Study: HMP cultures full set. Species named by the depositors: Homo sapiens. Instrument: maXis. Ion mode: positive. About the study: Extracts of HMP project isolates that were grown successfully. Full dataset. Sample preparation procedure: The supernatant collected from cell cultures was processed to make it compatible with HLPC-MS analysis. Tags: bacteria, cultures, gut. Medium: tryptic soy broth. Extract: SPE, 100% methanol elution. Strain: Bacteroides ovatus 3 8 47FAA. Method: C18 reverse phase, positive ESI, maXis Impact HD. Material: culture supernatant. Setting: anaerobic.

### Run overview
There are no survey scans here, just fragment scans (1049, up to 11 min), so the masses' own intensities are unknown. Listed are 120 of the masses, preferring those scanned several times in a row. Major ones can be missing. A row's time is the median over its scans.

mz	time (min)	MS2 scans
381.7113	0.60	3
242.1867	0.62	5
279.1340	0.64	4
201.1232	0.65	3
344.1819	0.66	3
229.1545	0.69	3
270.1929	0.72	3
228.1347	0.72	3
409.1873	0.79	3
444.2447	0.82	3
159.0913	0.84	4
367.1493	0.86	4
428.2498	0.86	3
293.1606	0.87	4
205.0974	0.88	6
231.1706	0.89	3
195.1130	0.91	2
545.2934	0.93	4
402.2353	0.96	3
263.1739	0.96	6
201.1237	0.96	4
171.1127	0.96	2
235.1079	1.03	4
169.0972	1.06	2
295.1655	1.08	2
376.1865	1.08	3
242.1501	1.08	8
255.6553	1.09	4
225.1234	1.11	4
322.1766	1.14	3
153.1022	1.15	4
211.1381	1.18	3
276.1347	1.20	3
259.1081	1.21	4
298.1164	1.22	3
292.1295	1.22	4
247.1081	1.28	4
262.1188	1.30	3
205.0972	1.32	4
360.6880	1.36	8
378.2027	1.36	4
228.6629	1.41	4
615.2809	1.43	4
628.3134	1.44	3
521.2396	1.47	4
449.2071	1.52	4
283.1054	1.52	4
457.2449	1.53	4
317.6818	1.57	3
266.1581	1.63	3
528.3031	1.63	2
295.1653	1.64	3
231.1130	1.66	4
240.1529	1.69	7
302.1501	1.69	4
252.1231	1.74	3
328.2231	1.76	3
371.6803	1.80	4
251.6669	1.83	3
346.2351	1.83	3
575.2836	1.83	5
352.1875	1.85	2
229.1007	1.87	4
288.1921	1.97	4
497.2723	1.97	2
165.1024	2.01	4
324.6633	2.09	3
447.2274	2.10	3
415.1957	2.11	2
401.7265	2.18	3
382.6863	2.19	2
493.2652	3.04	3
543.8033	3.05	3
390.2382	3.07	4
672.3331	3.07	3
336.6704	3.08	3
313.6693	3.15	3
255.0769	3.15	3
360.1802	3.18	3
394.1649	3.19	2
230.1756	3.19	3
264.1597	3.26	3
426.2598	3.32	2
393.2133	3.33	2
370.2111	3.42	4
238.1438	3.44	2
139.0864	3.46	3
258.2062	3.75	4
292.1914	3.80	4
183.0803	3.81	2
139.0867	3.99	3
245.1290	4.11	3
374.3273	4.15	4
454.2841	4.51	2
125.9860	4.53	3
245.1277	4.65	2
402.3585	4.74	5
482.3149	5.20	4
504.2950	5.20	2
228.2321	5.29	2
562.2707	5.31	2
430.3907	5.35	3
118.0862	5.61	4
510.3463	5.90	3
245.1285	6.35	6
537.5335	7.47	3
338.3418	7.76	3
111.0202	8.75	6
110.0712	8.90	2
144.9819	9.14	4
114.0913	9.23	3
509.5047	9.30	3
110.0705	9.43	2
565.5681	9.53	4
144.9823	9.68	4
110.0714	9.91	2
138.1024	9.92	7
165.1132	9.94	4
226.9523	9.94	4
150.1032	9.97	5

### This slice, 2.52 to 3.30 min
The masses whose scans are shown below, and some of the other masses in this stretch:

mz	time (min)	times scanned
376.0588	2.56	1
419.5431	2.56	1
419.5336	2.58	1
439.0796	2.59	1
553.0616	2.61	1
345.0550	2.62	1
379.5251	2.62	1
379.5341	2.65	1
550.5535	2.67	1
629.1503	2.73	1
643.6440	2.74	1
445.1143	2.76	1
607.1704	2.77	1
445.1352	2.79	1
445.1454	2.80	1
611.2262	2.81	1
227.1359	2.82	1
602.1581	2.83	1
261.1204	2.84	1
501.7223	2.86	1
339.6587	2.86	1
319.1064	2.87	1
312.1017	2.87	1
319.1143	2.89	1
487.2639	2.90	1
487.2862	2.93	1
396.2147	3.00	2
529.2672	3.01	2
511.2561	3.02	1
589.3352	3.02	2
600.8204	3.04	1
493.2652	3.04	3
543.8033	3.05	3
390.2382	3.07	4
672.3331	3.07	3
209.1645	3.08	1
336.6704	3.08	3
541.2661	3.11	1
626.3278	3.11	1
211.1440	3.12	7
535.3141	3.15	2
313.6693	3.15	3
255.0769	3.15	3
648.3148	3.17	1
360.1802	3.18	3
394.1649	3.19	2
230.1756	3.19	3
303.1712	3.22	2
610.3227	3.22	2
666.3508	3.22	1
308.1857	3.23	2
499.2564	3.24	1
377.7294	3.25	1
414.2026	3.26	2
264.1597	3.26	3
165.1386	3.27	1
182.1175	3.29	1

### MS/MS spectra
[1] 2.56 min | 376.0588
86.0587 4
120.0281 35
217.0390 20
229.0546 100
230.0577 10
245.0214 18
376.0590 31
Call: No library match. Ranked ion formulas (unconfirmed): C16H14N3O6S+ 0.64. If right, neutral C16H13N3O6S, [M+H]+. If C16H14N3O6S+: assigned ions: 245.0214 C8H9N2O5S+, 120.0281 C3H6NO4+.

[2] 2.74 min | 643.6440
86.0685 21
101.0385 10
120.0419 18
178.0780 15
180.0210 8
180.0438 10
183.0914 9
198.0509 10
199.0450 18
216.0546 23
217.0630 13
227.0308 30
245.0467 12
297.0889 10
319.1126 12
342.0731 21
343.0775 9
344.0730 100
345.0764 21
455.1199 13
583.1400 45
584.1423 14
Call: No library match. No confident formula. Low-mass fragments fit 101.0385 C8H5+.

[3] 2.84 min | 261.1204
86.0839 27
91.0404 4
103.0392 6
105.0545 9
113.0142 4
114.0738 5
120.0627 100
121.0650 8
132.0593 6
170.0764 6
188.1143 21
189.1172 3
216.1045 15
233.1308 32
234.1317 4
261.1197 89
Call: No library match. No confident formula. Low-mass fragments fit 105.0545 C4H9O3+, 103.0392 C4H7O3+.

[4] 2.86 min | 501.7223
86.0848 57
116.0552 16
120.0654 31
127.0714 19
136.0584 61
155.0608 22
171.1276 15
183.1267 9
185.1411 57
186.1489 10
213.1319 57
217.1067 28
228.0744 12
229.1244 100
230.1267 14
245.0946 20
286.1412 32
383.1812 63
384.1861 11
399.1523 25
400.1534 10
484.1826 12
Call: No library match. No confident formula. Low-mass fragments fit 120.0654 C4H10NO3+.

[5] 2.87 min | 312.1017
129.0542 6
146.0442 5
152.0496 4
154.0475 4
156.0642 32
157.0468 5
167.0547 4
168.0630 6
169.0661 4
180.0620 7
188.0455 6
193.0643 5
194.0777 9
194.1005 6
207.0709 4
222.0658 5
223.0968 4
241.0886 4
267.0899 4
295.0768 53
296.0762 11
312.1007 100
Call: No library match. Ranked ion formulas (unconfirmed): C15H16F2NO4+ 0.47.

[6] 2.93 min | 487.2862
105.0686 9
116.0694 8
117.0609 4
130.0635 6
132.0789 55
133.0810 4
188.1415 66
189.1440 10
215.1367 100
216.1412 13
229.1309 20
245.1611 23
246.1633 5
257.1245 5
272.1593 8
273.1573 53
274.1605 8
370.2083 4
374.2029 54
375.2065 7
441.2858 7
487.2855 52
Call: Ion C26H39N4O5+, likely [M+H]+ of C26H38N4O5; structure open.
Peak assignments: 487.2855 C26H39N4O5+ (precursor); 441.2858 C25H37N4O3+ (CH2O2 lost); 273.1573 C16H21N2O2+; 272.1593 C12H22N3O4+; 257.1245 C10H17N4O4+; 229.1309 C14H17N2O+; 215.1367 C10H19N2O3+; 188.1415 C13H18N+; 130.0635 C9H8N+; 116.0694 C5H10NO2+; 105.0686 C8H9+

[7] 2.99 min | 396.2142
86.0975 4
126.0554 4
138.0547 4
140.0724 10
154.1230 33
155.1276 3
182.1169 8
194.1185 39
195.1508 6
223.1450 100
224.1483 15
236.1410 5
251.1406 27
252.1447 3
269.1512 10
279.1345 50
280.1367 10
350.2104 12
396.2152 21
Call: Ion C19H30N3O6+, likely [M+H]+ of C19H29N3O6; structure open. Class: Carboxylic acids and derivatives.
Peak assignments: 396.2152 C19H30N3O6+ (precursor); 279.1345 C14H19N2O4+; 236.1410 C17H18N+; 223.1450 C12H19N2O2+; 182.1169 C10H16NO2+; 154.1230 C9H16NO+; 126.0554 C6H8NO2+

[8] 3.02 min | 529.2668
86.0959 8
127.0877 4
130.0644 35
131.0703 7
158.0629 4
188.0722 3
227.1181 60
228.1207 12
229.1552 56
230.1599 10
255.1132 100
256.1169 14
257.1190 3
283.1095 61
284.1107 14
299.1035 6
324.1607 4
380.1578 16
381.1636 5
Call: Tentative composition C27H37N4O7+. Another ion of the same compound would help confirm this.
Peak assignments: 380.1578 C21H22N3O4+; 324.1607 C20H22NO3+; 299.1035 C16H15N2O4+; 283.1095 C21H15O+; 255.1132 C15H15N2O2+; 229.1552 C11H21N2O3+; 227.1181 C14H15N2O+; 130.0644 C9H8N+; 86.0959 C5H12N+

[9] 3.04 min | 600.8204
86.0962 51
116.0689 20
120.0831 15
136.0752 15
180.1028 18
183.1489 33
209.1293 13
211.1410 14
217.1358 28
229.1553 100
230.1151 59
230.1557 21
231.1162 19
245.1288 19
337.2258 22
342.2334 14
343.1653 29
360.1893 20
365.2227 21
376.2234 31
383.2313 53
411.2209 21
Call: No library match. No confident formula. Low-mass fragments fit 86.0962 C5H12N+. Often a marker: 86.0962 (leucine or isoleucine immonium); isomers are possible.

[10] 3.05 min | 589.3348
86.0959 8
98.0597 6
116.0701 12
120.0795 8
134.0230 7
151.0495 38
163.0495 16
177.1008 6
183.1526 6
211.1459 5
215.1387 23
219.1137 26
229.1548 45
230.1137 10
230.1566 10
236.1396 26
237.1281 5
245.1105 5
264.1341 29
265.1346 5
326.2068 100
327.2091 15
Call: Ion C29H45N6O7+, likely [M+H]+ of C29H44N6O7; structure open.
Peak assignments: 326.2068 C16H28N3O4+; 264.1341 C13H18N3O3+; 230.1137 C9H16N3O4+; 229.1548 C11H21N2O3+; 219.1137 C12H15N2O2+; 215.1387 C10H19N2O3+; 211.1459 C16H19+; 177.1008 C10H13N2O+; 163.0495 C8H7N2O2+; 151.0495 C7H7N2O2+; 134.0230 C7H4NO2+; 120.0795 C8H10N+; 116.0701 C5H10NO2+; 98.0597 C5H8NO+; 86.0959 C5H12N+

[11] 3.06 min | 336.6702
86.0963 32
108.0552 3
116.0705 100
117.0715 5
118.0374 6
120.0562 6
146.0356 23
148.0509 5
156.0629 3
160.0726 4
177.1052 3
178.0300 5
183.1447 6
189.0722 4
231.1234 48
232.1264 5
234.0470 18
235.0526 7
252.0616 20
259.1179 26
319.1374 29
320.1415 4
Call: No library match. No confident formula. Low-mass fragments fit 116.0705 C5H10NO2+, 86.0963 C5H12N+. Often a marker: 86.0963 (leucine or isoleucine immonium); isomers are possible.

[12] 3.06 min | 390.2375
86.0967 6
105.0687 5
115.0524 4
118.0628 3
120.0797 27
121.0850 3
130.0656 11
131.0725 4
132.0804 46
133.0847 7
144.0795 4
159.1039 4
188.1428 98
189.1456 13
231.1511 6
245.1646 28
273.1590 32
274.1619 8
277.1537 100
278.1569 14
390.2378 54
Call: Tentative composition C21H32N3O4+.
Peak assignments: 390.2378 C21H32N3O4+ (precursor); 277.1537 C15H21N2O3+; 273.1590 C16H21N2O2+; 245.1646 C15H21N2O+; 188.1428 C13H18N+; 144.0795 C10H10N+; 132.0804 C9H10N+; 130.0656 C9H8N+; 120.0797 C8H10N+; 105.0687 C8H9+; 86.0967 C5H12N+

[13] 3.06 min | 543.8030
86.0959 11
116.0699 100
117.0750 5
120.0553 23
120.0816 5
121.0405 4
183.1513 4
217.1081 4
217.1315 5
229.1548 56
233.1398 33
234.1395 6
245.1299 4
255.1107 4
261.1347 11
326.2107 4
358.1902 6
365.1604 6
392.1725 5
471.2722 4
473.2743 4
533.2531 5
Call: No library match. No confident formula. Low-mass fragments fit 116.0699 C5H10NO2+, 86.0959 C5H12N+.

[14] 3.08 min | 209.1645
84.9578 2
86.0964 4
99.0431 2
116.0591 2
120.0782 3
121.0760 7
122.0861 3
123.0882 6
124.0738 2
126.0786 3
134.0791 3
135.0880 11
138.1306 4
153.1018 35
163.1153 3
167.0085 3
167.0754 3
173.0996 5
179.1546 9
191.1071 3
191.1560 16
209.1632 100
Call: Ion C12H21N2O+, likely [M+H]+ of C12H20N2O; structure open. A better scan would help confirm this.
Peak assignments: 209.1632 C12H21N2O+ (precursor); 179.1546 C11H19N2+ (CH2O lost); 153.1018 C8H13N2O+ (C4H8 lost); 121.0760 C7H9N2+ (C5H12O lost); 86.0964 C5H12N+

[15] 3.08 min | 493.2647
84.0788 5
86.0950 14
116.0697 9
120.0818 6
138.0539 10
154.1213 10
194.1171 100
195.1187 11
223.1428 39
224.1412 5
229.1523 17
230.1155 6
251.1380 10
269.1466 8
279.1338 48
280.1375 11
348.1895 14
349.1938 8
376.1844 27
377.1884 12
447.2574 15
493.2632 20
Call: Ion C24H37N4O7+, likely [M+H]+ of C24H36N4O7; structure open.
Peak assignments: 493.2632 C24H37N4O7+ (precursor); 447.2574 C23H35N4O5+ (CH2O2 lost); 376.1844 C19H26N3O5+; 349.1938 C15H29N2O7+; 348.1895 C18H26N3O4+; 279.1338 C14H19N2O4+; 251.1380 C13H19N2O3+; 229.1523 C11H21N2O3+; 224.1412 C16H18N+; 223.1428 C12H19N2O2+; 194.1171 C11H16NO2+; 154.1213 C9H16NO+; 138.0539 C7H8NO2+; 116.0697 C5H10NO2+; 86.0950 C5H12N+

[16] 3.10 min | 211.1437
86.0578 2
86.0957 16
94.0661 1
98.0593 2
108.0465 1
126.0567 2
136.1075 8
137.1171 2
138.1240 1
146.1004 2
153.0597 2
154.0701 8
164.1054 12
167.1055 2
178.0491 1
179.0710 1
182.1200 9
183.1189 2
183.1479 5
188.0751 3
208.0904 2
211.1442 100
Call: Ion C11H19N2O2+, likely [M+H]+ of C11H18N2O2; structure open.

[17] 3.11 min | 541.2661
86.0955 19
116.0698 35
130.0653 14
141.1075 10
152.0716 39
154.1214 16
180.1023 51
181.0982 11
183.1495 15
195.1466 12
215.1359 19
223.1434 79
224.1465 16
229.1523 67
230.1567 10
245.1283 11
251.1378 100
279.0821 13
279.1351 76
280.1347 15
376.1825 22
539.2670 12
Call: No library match. No confident formula. Low-mass fragments fit 130.0653 C9H8N+, 116.0698 C5H10NO2+, 86.0955 C5H12N+. Often a marker: 86.0955 (leucine or isoleucine immonium); isomers are possible.

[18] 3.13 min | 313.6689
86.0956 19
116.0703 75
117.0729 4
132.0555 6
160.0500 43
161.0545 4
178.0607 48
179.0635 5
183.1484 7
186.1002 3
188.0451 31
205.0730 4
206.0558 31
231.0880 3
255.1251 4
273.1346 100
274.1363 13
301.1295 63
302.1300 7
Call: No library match. No confident formula. Low-mass fragments fit 86.0956 C5H12N+. Often a marker: 86.0956 (leucine or isoleucine immonium); isomers are possible.

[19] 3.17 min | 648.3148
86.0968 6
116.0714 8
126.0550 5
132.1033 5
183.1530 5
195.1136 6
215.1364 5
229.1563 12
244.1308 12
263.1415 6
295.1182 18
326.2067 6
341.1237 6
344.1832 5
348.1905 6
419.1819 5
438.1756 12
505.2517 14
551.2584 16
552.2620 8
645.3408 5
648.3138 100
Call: Tentative composition C31H43N7NaO7+. A better scan would help confirm this.
Peak assignments: 648.3138 C31H43N7NaO7+ (precursor); 552.2620 C28H39N3NaO7+ (C3H4N4 lost); 215.1364 C8H20N2NaO3+; 126.0550 C6H8NO2+; 116.0714 C5H10NO2+; 86.0968 C5H12N+

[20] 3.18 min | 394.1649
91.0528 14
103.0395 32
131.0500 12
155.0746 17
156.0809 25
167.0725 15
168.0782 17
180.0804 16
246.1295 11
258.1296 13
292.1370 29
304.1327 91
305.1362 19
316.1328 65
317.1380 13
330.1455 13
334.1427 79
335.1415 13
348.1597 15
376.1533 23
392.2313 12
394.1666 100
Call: Tentative composition C23H24NO5+.
Peak assignments: 394.1666 C23H24NO5+ (precursor); 376.1533 C23H22NO4+ (H2O lost); 348.1597 C22H22NO3+ (CH2O2 lost); 334.1427 C21H20NO3+ (C2H4O2 lost); 316.1328 C21H18NO2+ (C2H6O3 lost); 304.1327 C20H18NO2+ (C3H6O3 lost); 180.0804 C13H10N+; 168.0782 C9H12O3+•; 167.0725 C12H9N+•; 156.0809 C11H10N+; 103.0395 C4H7O3+; 91.0528 C7H7+

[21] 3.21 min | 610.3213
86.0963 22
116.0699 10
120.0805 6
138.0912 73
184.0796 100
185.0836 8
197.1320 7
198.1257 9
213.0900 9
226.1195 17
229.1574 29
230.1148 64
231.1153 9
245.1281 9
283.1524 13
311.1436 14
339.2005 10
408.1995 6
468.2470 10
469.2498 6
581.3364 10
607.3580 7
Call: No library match. Ranked ion formulas (unconfirmed): C31H48NO11+ 0.20. Low-mass fragments fit 120.0805 C8H10N+, 116.0699 C5H10NO2+, 86.0963 C5H12N+. Often a marker: 86.0963 (leucine or isoleucine immonium); isomers are possible.

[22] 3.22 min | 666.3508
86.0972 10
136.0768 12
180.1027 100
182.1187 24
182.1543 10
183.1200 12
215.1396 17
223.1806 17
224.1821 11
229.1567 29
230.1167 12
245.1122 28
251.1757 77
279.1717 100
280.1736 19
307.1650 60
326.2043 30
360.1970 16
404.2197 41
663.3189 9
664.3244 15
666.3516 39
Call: Tentative composition C35H48N5O8+.
Peak assignments: 666.3516 C35H48N5O8+ (precursor); 404.2197 C26H30NO3+; 360.1970 C24H26NO2+; 307.1650 C16H23N2O4+; 251.1757 C14H23N2O2+; 245.1122 C10H17N2O5+; 230.1167 C14H16NO2+; 223.1806 C13H23N2O+; 215.1396 C10H19N2O3+; 182.1543 C11H20NO+; 86.0972 C5H12N+

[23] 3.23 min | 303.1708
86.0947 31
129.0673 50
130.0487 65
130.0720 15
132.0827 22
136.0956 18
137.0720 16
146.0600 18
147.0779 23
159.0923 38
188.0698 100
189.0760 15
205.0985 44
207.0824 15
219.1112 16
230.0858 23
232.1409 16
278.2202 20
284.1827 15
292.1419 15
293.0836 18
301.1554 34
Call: Ion C17H23N2O3+, likely [M+H]+ of C17H22N2O3; structure open.

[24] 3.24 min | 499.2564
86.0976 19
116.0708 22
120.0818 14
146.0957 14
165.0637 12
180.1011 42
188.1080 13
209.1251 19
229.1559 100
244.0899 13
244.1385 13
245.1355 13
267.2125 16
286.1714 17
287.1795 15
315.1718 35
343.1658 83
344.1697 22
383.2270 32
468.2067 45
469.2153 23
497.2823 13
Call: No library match. No confident formula. Low-mass fragments fit 146.0957 C10H12N+, 116.0708 C5H10NO2+.

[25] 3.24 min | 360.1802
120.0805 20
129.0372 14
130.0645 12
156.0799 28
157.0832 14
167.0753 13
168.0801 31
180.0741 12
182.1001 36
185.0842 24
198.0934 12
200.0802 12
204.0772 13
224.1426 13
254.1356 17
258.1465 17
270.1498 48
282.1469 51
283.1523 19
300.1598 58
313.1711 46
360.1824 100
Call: Tentative composition C20H26NO5+.
Peak assignments: 360.1824 C20H26NO5+ (precursor); 300.1598 C18H22NO3+ (C2H4O2 lost); 282.1469 C18H20NO2+ (C2H6O3 lost); 270.1498 C17H20NO2+ (C3H6O3 lost); 258.1465 C16H20NO2+; 224.1426 C16H18N+; 204.0772 C12H12O3+•; 185.0842 C12H11NO+•; 168.0801 C12H10N+; 156.0799 C11H10N+; 130.0645 C9H8N+; 120.0805 C8H10N+

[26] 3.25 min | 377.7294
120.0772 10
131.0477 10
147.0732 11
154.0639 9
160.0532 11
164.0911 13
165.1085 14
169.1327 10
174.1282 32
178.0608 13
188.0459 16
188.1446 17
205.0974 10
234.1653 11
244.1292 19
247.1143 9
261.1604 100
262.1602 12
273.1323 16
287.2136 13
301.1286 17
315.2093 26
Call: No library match. No confident formula. Low-mass fragments fit 174.1282 C12H16N+.

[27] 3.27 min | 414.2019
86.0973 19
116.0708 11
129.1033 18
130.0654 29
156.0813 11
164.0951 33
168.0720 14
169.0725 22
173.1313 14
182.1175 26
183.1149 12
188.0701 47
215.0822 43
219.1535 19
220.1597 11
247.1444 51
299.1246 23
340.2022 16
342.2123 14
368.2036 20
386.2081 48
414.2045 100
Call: Ion C22H28N3O5+, likely [M+H]+ of C22H27N3O5; structure open. A better scan would help confirm this.
Peak assignments: 414.2045 C22H28N3O5+ (precursor); 386.2081 C21H28N3O4+ (CO lost); 247.1444 C14H19N2O2+; 215.0822 C12H11N2O2+; 188.0701 C11H10NO2+; 183.1149 C14H15+; 182.1175 C10H16NO2+; 173.1313 C13H17+; 169.0725 C8H11NO3+•; 164.0951 C9H12N2O+•; 156.0813 C11H10N+; 130.0654 C9H8N+; 116.0708 C5H10NO2+; 86.0973 C5H12N+

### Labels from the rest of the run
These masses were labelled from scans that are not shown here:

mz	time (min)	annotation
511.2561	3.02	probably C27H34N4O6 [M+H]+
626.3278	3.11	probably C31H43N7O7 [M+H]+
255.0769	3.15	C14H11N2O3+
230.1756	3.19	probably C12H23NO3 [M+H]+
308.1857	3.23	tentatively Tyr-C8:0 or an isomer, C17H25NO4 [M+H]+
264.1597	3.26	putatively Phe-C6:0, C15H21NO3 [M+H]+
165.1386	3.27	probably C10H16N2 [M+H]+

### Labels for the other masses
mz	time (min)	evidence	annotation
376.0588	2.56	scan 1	unlabelled
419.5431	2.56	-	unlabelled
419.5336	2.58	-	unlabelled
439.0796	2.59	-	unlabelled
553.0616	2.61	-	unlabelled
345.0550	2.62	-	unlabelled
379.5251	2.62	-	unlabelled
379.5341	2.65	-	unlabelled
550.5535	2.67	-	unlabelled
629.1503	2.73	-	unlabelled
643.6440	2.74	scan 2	unlabelled
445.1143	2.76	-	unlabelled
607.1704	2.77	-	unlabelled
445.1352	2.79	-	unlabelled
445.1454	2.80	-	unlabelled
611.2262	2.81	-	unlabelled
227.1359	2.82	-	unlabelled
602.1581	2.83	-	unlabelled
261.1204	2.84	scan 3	unlabelled
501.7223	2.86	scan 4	unlabelled
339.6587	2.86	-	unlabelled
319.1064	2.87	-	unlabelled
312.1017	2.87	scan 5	unlabelled
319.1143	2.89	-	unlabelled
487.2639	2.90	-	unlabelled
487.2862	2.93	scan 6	probably C26H38N4O5 [M+H]+
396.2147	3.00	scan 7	probably C19H29N3O6 [M+H]+
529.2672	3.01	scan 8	tentatively C27H37N4O7+
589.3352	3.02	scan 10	probably C29H44N6O7 [M+H]+
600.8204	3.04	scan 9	unlabelled
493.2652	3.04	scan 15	probably C24H36N4O7 [M+H]+
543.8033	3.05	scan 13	unlabelled
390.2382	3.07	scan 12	tentatively C21H32N3O4+
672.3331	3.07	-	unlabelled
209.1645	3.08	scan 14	probably C12H20N2O [M+H]+
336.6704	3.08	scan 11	unlabelled
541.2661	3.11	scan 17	unlabelled
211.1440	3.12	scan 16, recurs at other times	probably C11H18N2O2 [M+H]+ (perhaps background, or a peak's tail)
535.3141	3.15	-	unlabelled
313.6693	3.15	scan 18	unlabelled
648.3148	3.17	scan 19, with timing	probably [M+Na]+ of the molecule that gives 626.3278 (C31H43N7O7)
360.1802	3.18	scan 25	tentatively C20H26NO5+
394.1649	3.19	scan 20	tentatively C23H24NO5+
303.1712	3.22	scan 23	probably C17H22N2O3 [M+H]+
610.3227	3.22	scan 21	unlabelled
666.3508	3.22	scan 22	tentatively C35H48N5O8+
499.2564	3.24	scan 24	unlabelled
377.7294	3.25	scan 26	unlabelled
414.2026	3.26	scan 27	probably C22H27N3O5 [M+H]+
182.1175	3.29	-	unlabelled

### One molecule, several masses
- At 3.11 min, 2 masses probably come from one molecule, C31H43N7O7: 626.3278 [M+H]+ and 648.3148 [M+Na]+.